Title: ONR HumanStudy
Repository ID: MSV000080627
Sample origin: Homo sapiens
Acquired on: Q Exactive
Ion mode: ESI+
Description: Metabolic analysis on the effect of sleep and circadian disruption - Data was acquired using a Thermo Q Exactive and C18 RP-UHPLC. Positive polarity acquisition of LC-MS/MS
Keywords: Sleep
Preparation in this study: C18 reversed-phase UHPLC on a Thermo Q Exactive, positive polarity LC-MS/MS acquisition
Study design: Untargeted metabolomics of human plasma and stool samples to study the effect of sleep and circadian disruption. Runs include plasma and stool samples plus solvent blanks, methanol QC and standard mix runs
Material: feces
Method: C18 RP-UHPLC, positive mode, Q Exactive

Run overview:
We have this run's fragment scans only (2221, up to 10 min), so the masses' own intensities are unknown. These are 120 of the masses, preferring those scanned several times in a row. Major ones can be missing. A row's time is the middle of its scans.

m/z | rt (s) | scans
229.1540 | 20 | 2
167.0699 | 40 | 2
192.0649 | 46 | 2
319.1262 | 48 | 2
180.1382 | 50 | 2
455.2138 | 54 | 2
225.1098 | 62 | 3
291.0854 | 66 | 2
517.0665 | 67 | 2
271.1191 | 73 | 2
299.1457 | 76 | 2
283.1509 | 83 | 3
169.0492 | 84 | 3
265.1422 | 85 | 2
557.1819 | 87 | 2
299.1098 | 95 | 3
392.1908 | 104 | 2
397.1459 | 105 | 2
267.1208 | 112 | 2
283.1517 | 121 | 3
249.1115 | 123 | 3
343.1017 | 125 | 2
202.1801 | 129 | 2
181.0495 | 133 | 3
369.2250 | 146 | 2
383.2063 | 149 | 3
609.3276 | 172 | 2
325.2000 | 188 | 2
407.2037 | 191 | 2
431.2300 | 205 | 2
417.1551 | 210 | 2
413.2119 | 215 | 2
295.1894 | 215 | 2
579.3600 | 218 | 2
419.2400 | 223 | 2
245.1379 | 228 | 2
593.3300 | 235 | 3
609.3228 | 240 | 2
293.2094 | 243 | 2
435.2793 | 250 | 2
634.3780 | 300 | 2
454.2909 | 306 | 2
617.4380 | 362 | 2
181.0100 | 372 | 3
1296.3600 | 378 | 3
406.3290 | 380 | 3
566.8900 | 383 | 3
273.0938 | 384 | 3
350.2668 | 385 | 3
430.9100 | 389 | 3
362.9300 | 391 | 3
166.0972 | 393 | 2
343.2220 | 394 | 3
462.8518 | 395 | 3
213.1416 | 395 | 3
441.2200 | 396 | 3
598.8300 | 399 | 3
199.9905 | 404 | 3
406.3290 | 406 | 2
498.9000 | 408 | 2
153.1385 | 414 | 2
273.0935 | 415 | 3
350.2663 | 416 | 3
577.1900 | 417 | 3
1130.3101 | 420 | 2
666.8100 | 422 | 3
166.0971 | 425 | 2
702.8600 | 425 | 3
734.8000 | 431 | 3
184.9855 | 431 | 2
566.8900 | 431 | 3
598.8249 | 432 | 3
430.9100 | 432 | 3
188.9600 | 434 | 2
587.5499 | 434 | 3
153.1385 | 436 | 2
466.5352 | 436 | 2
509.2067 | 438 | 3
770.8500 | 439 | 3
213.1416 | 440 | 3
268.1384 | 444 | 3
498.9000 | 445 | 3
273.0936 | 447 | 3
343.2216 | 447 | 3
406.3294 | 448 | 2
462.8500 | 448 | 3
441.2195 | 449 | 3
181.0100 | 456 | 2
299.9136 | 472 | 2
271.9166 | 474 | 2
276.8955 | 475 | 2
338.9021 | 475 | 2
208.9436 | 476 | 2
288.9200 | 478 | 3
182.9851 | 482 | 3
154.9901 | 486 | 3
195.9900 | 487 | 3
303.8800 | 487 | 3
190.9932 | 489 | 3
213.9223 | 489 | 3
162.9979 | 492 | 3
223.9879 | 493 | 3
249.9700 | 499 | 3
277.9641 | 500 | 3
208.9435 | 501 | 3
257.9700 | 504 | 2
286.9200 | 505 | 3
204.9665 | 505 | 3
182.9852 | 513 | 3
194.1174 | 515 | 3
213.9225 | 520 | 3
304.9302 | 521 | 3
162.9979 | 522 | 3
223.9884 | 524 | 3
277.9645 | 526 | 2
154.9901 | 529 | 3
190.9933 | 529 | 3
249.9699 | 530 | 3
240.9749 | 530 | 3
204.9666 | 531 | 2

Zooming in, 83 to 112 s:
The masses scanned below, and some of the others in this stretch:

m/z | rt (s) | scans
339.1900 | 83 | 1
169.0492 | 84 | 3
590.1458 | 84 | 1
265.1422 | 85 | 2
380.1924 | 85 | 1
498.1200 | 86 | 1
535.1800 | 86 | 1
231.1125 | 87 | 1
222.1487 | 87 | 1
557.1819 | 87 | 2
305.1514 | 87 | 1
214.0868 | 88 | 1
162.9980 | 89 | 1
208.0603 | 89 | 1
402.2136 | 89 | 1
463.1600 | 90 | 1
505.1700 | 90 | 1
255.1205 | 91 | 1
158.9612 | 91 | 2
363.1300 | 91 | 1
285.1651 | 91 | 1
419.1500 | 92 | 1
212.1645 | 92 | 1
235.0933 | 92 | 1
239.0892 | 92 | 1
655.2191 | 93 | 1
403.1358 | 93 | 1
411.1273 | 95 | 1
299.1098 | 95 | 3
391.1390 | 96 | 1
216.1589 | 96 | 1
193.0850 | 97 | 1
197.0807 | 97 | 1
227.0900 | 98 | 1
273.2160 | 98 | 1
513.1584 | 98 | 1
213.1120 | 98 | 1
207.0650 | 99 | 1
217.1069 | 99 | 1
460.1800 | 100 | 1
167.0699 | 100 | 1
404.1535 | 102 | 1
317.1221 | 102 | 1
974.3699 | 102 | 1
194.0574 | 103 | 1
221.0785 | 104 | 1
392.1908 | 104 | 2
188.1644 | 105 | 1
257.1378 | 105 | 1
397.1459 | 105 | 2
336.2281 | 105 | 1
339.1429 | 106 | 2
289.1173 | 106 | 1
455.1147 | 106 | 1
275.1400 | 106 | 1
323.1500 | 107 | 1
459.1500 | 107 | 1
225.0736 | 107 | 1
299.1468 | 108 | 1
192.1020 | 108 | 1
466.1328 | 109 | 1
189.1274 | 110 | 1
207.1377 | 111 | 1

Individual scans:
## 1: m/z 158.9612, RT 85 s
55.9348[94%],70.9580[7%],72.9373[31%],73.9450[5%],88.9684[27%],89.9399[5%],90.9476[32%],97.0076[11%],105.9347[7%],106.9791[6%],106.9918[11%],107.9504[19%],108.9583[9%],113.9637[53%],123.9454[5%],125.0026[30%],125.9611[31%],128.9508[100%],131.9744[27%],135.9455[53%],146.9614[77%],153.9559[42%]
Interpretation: Reads as inorganic or metal-containing ion. Confidence 0.80.

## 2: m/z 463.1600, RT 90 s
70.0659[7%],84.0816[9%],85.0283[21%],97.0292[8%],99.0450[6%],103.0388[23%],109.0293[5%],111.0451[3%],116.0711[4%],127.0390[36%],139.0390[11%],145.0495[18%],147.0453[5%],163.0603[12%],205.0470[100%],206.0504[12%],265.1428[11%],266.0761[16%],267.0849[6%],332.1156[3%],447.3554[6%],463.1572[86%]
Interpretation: C21H28NaO10+; most likely C21H28O10 as [M+Na]+. No structure assigned. A better scan would help confirm this. Confidence 0.78.
Ranked candidates for C21H28O10 [M+Na]+: COc1cc(C(O)C(CO)Oc2c(OC)cc(C(O)C(O)CO)cc2OC)ccc1O, p=0.15 | something else, p=0.85
Peak formulas, by exact mass: 85.0283 C4H5O2+ | 97.0292 C5H5O2+ | 99.0450 C5H7O2+ | 103.0388 C4H7O3+ | 109.0293 C6H5O2+ | 127.0390 C6H7O3+ | 139.0390 C7H7O3+ | 145.0495 C6H9O4+ | 163.0603 C6H11O5+ | 205.0470 C9H10NaO4+ | 266.0761 C11H15NaO6+• | 463.1572 precursor

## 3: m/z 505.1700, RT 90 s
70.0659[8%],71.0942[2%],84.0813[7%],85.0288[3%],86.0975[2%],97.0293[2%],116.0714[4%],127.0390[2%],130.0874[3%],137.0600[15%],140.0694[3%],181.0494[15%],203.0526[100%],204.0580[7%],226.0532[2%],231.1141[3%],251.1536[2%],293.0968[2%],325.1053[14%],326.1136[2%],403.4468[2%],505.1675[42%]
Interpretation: Tentatively Hovetrichoside A, COc1cc(C(CO)C(OC2OC(CO)C(O)C(O)C2O)c2ccc(O)c(OC)c2)ccc1O or a related isomer (C23H30O11, [M+Na]+). Confidence 0.59.
Peak formulas, by exact mass: 137.0600 C8H9O2+ | 181.0494 C9H9O4+ | 203.0526 C6H12NaO6+ | 325.1053 C17H18NaO5+ | 505.1675 precursor

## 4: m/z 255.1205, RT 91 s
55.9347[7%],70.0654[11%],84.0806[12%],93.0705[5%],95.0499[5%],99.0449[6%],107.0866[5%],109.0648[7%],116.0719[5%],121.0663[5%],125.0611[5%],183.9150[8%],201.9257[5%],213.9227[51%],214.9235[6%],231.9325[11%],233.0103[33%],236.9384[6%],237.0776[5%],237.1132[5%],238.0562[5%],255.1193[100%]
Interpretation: Fragments with one fitting formula: 99.0449 C5H7O2+, 93.0705 C7H9+, 84.0806 C5H10N+, 70.0654 C4H8N+. Possible markers: 84.0806 (lysine or pipecolate immonium), 70.0654 (proline immonium).

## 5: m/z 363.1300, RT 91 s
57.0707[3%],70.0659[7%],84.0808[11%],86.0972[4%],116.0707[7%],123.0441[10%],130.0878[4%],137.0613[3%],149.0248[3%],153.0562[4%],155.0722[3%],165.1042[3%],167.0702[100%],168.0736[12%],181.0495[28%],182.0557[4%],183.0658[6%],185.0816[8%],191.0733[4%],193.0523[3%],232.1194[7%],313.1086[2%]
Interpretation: Tentative formulas, best first: C16H19N4O6+, score 0.36. Fragments with one fitting formula: 116.0707 C5H10NO2+, 84.0808 C5H10N+, 70.0659 C4H8N+.

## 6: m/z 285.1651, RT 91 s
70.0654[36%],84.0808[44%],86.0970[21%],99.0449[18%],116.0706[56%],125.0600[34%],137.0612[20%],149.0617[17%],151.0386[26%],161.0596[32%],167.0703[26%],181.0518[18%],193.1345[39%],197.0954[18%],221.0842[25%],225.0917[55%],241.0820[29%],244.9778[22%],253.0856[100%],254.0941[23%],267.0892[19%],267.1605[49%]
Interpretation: Fragments with one fitting formula: 116.0706 C5H10NO2+, 99.0449 C5H7O2+, 86.0970 C5H12N+, 84.0808 C5H10N+, 70.0654 C4H8N+. Possible markers: 86.0970 (leucine or isoleucine immonium), 84.0808 (lysine or pipecolate immonium), 70.0654 (proline immonium).

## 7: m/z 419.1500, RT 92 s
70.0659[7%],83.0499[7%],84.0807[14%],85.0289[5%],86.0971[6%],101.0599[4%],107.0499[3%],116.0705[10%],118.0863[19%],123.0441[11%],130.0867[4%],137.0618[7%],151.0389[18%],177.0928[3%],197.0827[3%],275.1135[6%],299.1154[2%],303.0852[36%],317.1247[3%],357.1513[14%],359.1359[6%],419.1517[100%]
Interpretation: Fragments with one fitting formula: 118.0863 C5H12NO2+, 116.0705 C5H10NO2+, 107.0499 C7H7O+, 86.0971 C5H12N+, 85.0289 C4H5O2+, 84.0807 C5H10N+, 83.0499 C5H7O+, 70.0659 C4H8N+. Possible markers: 86.0971 (leucine or isoleucine immonium), 84.0807 (lysine or pipecolate immonium), 70.0659 (proline immonium).

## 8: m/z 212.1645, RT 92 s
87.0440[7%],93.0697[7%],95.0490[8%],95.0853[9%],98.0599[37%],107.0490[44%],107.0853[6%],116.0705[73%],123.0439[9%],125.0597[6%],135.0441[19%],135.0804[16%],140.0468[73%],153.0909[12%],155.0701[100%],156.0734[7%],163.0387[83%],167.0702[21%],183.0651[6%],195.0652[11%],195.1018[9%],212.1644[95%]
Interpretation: Ion formula probably C12H22NO2+. A better scan would help confirm this. Much of the strong signal is not assigned to this ion.

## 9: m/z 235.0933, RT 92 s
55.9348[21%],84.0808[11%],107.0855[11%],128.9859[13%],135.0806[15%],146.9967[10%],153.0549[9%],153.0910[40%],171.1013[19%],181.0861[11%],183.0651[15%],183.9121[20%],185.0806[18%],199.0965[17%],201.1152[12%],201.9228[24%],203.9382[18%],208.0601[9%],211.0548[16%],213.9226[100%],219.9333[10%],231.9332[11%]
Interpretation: Fragments with one fitting formula: 107.0855 C8H11+.

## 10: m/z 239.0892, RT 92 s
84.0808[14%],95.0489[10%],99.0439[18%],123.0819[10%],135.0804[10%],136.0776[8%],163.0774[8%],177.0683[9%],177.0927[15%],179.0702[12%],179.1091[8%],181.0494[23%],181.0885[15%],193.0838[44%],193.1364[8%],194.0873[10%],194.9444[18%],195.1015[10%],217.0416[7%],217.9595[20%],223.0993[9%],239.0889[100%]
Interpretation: Losses from the precursor: CH2O2 to 193.0838. Fragments with one fitting formula: 84.0808 C5H10N+. Possible markers: 84.0808 (lysine or pipecolate immonium).

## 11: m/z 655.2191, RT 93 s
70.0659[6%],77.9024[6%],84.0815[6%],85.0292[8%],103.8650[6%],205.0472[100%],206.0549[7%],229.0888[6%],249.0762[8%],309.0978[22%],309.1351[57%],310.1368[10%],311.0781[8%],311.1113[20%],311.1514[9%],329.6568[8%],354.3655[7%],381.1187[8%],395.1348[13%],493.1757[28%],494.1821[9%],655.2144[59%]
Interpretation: Fragments with one fitting formula: 85.0292 C4H5O2+, 84.0815 C5H10N+, 70.0659 C4H8N+.

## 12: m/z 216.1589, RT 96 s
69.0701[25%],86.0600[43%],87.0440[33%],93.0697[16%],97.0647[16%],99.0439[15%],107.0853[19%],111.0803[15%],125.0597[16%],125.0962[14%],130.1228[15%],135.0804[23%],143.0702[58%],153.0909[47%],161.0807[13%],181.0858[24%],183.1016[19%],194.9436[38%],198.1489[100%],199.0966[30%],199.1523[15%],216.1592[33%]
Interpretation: C11H22NO3+; most likely C11H21NO3 as [M+H]+. No structure assigned. Confidence 0.89.
Peak formulas, by exact mass: 69.0701 C5H9+ | 86.0600 C4H8NO+ | 87.0440 C4H7O2+ | 93.0697 C7H9+ | 97.0647 C6H9O+ | 99.0439 C5H7O2+ | 107.0853 C8H11+ | 111.0803 C7H11O+ | 130.1228 C7H16NO+ (loss of C4H6O2) | 135.0804 C9H11O+ | 143.0702 C7H11O3+ (loss of C4H11N) | 153.0909 C9H13O2+ | 198.1489 C11H20NO2+ (loss of H2O) | 216.1592 precursor

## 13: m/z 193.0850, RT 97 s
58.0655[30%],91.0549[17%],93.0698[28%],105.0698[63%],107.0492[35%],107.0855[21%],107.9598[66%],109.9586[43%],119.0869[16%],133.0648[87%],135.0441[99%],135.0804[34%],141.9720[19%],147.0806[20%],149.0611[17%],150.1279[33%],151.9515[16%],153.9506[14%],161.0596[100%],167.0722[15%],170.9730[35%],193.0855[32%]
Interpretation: Losses from the precursor: CH4O to 161.0596, CH2O2 to 147.0806, C2H4O2 to 133.0648, C3H2O3 to 107.0855. Fragments with one fitting formula: 107.0855 C8H11+, 105.0698 C8H9+, 93.0698 C7H9+, 91.0549 C7H7+, 58.0655 C3H8N+. Possible markers: 91.0549 (benzyl or tropylium).

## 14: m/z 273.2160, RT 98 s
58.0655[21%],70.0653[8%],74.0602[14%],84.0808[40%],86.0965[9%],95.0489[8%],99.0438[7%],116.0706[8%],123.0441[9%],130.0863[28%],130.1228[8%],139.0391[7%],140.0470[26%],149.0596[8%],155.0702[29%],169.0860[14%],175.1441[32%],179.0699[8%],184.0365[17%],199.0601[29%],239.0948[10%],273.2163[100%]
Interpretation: Fragments with one fitting formula: 116.0706 C5H10NO2+, 86.0965 C5H12N+, 84.0808 C5H10N+, 74.0602 C3H8NO+, 70.0653 C4H8N+, 58.0655 C3H8N+. Possible markers: 86.0965 (leucine or isoleucine immonium), 84.0808 (lysine or pipecolate immonium), 70.0653 (proline immonium).

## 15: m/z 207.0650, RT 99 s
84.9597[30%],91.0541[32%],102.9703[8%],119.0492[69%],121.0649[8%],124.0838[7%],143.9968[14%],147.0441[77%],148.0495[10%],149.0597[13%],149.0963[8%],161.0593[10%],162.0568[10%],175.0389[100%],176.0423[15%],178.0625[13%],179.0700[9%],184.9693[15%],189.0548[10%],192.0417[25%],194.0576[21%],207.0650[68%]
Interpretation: Composition C11H11O4+; not identified further. Confidence 1.00.
Peak formulas, by exact mass: 91.0541 C7H7+ | 119.0492 C8H7O+ (loss of C3H4O3) | 121.0649 C8H9O+ (loss of C3H2O3) | 147.0441 C9H7O2+ (loss of C2H4O2) | 149.0597 C9H9O2+ (loss of C2H2O2) | 161.0593 C10H9O2+ (loss of CH2O2) | 175.0389 C10H7O3+ (loss of CH4O) | 178.0625 C10H10O3+• | 179.0700 C10H11O3+ (loss of CO) | 189.0548 C11H9O3+ (loss of H2O) | 192.0417 C10H8O4+• | 194.0576 C10H10O4+• | 207.0650 precursor

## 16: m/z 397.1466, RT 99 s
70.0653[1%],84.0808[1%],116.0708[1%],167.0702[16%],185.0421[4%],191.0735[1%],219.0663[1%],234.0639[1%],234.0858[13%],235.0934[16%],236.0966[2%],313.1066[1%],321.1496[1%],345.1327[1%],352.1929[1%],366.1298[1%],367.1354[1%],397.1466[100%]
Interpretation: Tentatively Dihydrosyringin, COc1cc(CCCO)cc(OC)c1OC1OC(CO)C(O)C(O)C1O or a related isomer (C17H26O9, [M+Na]+). Confidence 0.51.
Ranked candidates for C17H26O9 [M+Na]+: Dihydrosyringin, COc1cc(CCCO)cc(OC)c1OC1OC(CO)C(O)C(O)C1O, p=0.41 | something else, p=0.59
Peak formulas, by exact mass: 167.0702 C9H11O3+ | 185.0421 C6H10NaO5+ | 234.0858 C11H15NaO4+• | 235.0934 C11H16NaO4+ | 367.1354 C16H24NaO8+ (loss of CH2O) | 397.1466 precursor

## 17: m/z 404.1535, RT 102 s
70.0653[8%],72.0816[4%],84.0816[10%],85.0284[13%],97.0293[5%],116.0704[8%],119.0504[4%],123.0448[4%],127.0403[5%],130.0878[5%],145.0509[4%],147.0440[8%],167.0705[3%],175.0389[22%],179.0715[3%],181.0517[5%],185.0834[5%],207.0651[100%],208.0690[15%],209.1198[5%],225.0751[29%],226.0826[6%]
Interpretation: Tentatively Sinapic acid O-glucoside, COc1cc(C=CC(=O)O)cc(OC)c1OC1OC(CO)C(O)C(O)C1O or a related isomer (C17H22O10, [M+NH4]+). Confidence 0.52. Likely class: Organooxygen compounds.
Ranked candidates for C17H22O10 [M+NH4]+: Sinapic acid O-glucoside, COc1cc(C=CC(=O)O)cc(OC)c1OC1OC(CO)C(O)C(O)C1O, p=0.44 | Sinapoylhexoside, COc1cc(C=CC(=O)OC2OC(CO)C(O)C(O)C2O)cc(OC)c1O, p=0.40 | something else, p=0.16
Peak formulas, by exact mass: 85.0284 C4H5O2+ | 97.0293 C5H5O2+ | 147.0440 C9H7O2+ | 175.0389 C10H7O3+ | 207.0651 C11H11O4+ | 225.0751 C11H13O5+

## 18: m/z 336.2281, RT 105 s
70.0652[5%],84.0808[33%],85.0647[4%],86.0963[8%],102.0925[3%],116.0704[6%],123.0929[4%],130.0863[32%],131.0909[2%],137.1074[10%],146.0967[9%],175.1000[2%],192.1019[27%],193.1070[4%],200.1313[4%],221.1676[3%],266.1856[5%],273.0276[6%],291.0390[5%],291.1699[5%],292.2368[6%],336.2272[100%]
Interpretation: Tentative formulas, best first: C18H30N3O3+, score 0.40. Losses from the precursor: CO2 to 292.2368, C2H7N to 291.1699. Fragments with one fitting formula: 146.0967 C10H12N+, 137.1074 C8H13N2+, 116.0704 C5H10NO2+, 102.0925 C5H12NO+, 86.0963 C5H12N+, 84.0808 C5H10N+, 70.0652 C4H8N+. Possible markers: 86.0963 (leucine or isoleucine immonium), 84.0808 (lysine or pipecolate immonium), 70.0652 (proline immonium).

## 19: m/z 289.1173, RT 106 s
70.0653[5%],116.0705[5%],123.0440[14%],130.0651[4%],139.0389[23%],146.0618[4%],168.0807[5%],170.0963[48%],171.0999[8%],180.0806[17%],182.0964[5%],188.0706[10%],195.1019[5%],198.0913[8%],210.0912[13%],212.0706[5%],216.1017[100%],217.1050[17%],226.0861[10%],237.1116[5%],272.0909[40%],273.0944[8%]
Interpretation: Composition C15H17N2O4+; not identified further. Confidence 1.00. Likely class: Harmala alkaloids.
Peak formulas, by exact mass: 70.0653 C4H8N+ | 116.0705 C5H10NO2+ | 123.0440 C7H7O2+ | 130.0651 C9H8N+ | 139.0389 C7H7O3+ | 168.0807 C12H10N+ | 170.0963 C12H12N+ | 180.0806 C13H10N+ | 182.0964 C13H12N+ | 188.0706 C11H10NO2+ | 195.1019 C11H15O3+ (loss of C4H2N2O) | 198.0913 C13H12NO+ (loss of C2H5NO3) | 210.0912 C14H12NO+ (loss of CH5NO3) | 212.0706 C13H10NO2+ (loss of C2H7NO2) | 216.1017 C13H14NO2+ (loss of C2H3NO2) | 226.0861 C14H12NO2+ (loss of CH5NO2) | 272.0909 C15H14NO4+ (loss of NH3)

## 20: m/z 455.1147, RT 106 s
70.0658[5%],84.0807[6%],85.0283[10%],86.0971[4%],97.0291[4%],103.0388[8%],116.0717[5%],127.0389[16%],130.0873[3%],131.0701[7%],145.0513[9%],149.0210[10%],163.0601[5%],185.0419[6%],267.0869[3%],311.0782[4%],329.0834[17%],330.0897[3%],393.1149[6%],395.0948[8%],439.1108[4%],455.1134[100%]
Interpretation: Tentative formulas, best first: C16H27N2O9S2+, score 0.10. Losses from the precursor: C2H4O2 to 395.0948. Fragments with one fitting formula: 130.0873 C6H12NO2+, 116.0717 C5H10NO2+, 103.0388 C4H7O3+, 97.0291 C5H5O2+, 86.0971 C5H12N+, 85.0283 C4H5O2+, 84.0807 C5H10N+, 70.0658 C4H8N+. Possible markers: 86.0971 (leucine or isoleucine immonium), 84.0807 (lysine or pipecolate immonium), 70.0658 (proline immonium).

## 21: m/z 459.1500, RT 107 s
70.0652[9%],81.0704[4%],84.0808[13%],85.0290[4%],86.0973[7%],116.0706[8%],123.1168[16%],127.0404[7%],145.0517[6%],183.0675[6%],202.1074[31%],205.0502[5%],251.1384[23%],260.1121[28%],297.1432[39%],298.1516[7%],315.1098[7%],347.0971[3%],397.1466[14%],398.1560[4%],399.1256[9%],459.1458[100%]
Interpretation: Fragments with one fitting formula: 123.1168 C9H15+, 116.0706 C5H10NO2+, 86.0973 C5H12N+, 85.0290 C4H5O2+, 84.0808 C5H10N+, 81.0704 C6H9+, 70.0652 C4H8N+. Possible markers: 84.0808 (lysine or pipecolate immonium), 70.0652 (proline immonium).

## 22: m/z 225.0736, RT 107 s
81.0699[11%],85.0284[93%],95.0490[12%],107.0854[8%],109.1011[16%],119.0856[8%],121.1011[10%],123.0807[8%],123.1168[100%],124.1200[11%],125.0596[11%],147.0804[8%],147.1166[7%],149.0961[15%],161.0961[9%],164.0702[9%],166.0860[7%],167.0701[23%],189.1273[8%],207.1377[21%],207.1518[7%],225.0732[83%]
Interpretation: Fragments with one fitting formula: 107.0854 C8H11+, 85.0284 C4H5O2+, 81.0699 C6H9+.

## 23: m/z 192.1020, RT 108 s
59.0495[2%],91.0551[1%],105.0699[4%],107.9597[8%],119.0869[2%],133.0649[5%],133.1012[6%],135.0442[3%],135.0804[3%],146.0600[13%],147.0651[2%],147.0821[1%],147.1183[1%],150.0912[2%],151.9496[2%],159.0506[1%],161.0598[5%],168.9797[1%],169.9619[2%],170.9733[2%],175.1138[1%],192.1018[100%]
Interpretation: Composition C11H14NO2+; not identified further. Confidence 0.93.
Peak formulas, by exact mass: 59.0495 C3H7O+ | 91.0551 C7H7+ | 105.0699 C8H9+ (loss of C3H5NO2) | 133.0649 C9H9O+ (loss of C2H5NO) | 133.1012 C10H13+ (loss of CHNO2) | 135.0442 C8H7O2+ (loss of C3H7N) | 135.0804 C9H11O+ (loss of C2H3NO) | 146.0600 C9H8NO+ (loss of C2H6O) | 150.0912 C9H12NO+ (loss of C2H2O) | 161.0598 C10H9O2+ (loss of CH5N) | 192.1018 precursor

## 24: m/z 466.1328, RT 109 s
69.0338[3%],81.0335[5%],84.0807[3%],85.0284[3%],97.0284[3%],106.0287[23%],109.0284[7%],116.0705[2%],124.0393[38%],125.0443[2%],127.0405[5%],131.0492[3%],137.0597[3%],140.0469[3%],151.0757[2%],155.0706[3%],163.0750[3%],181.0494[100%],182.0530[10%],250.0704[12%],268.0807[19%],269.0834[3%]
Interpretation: C21H24NO11+; most likely C21H23NO11 as [M+H]+. No structure assigned. Confidence 0.98.
Peak formulas, by exact mass: 81.0335 C5H5O+ | 106.0287 C6H4NO+ | 109.0284 C6H5O2+ | 124.0393 C6H6NO2+ | 181.0494 C9H9O4+ | 250.0704 C12H12NO5+ | 268.0807 C12H14NO6+

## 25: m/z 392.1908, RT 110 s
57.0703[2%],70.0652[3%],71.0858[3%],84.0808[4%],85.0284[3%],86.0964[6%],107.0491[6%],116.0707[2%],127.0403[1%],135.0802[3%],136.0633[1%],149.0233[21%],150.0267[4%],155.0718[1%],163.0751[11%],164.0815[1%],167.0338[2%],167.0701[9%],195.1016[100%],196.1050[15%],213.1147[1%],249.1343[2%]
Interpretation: Comes out with scan 16, and the two masses fit one molecule, C17H26O9, as [M+Na]+ there and [M+NH4]+ here. That would make the ion C17H30NO9+.
Ranked candidates for C17H26O9 [M+NH4]+: CCC(O)c1cc(OC)c(OC2OC(CO)C(O)C(O)C2O)c(OC)c1, p=0.26 | something else, p=0.74
Peak formulas, by exact mass: 107.0491 C7H7O+ | 149.0233 C8H5O3+ | 163.0751 C10H11O2+ | 167.0701 C9H11O3+ | 195.1016 C11H15O3+

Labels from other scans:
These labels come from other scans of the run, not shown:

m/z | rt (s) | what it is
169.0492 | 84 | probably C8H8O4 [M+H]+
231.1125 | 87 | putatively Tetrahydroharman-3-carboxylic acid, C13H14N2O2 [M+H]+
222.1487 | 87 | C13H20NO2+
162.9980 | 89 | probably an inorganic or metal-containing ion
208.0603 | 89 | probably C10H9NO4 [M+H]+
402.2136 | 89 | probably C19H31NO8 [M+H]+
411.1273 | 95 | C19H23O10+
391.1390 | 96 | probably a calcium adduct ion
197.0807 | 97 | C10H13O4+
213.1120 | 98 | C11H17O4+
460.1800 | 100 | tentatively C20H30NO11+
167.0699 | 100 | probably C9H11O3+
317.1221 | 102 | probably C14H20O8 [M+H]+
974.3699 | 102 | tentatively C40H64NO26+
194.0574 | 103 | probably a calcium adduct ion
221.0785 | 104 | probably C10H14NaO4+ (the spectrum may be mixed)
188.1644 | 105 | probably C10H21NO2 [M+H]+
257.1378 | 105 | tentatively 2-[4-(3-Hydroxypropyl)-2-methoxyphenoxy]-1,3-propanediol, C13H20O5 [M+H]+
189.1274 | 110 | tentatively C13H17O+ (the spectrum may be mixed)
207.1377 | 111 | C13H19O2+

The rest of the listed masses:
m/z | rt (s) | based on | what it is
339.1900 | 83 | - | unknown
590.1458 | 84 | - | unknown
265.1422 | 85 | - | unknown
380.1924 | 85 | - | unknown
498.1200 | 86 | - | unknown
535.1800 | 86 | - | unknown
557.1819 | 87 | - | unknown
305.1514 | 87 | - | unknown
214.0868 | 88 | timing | probably [M+H-NH3]+ of the molecule that gives 231.1125 (putatively Tetrahydroharman-3-carboxylic acid)
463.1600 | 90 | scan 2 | probably C21H28O10 [M+Na]+
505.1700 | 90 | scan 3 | tentatively Hovetrichoside A or an isomer, C23H30O11 [M+Na]+
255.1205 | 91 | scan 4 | unknown
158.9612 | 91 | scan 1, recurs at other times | probably an inorganic or metal-containing ion (perhaps background, or a peak's tail)
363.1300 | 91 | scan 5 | unknown
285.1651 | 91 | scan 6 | unknown
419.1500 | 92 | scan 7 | unknown
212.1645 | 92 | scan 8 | tentatively C12H22NO2+ (the spectrum may be mixed)
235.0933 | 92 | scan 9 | unknown
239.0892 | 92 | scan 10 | unknown
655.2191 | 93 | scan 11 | unknown
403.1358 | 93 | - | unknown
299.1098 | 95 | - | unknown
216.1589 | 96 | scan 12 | probably C11H21NO3 [M+H]+
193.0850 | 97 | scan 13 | unknown
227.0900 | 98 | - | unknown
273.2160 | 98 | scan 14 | unknown
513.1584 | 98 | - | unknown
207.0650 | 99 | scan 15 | C11H11O4+
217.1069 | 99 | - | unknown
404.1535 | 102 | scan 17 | tentatively Sinapic acid O-glucoside or an isomer, C17H22O10 [M+NH4]+
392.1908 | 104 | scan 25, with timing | probably [M+NH4]+ of the molecule that gives 397.1459 (tentatively Dihydrosyringin or an isomer)
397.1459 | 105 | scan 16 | tentatively Dihydrosyringin or an isomer, C17H26O9 [M+Na]+
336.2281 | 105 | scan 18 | unknown
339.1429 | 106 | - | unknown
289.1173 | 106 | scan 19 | C15H17N2O4+
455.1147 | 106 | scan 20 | unknown
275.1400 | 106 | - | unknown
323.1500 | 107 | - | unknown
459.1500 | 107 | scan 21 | unknown
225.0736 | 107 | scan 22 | unknown
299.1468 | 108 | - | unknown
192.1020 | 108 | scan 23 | C11H14NO2+
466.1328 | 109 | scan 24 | probably C21H23NO11 [M+H]+

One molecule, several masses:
- At 87 s, 2 masses probably come from one molecule, putatively Tetrahydroharman-3-carboxylic acid (C13H14N2O2): 231.1125 [M+H]+ and 214.0868 [M+H-NH3]+.
- At 105 s, 2 masses probably come from one molecule, tentatively Dihydrosyringin or an isomer (C17H26O9): 397.1459 [M+Na]+ and 392.1908 [M+NH4]+.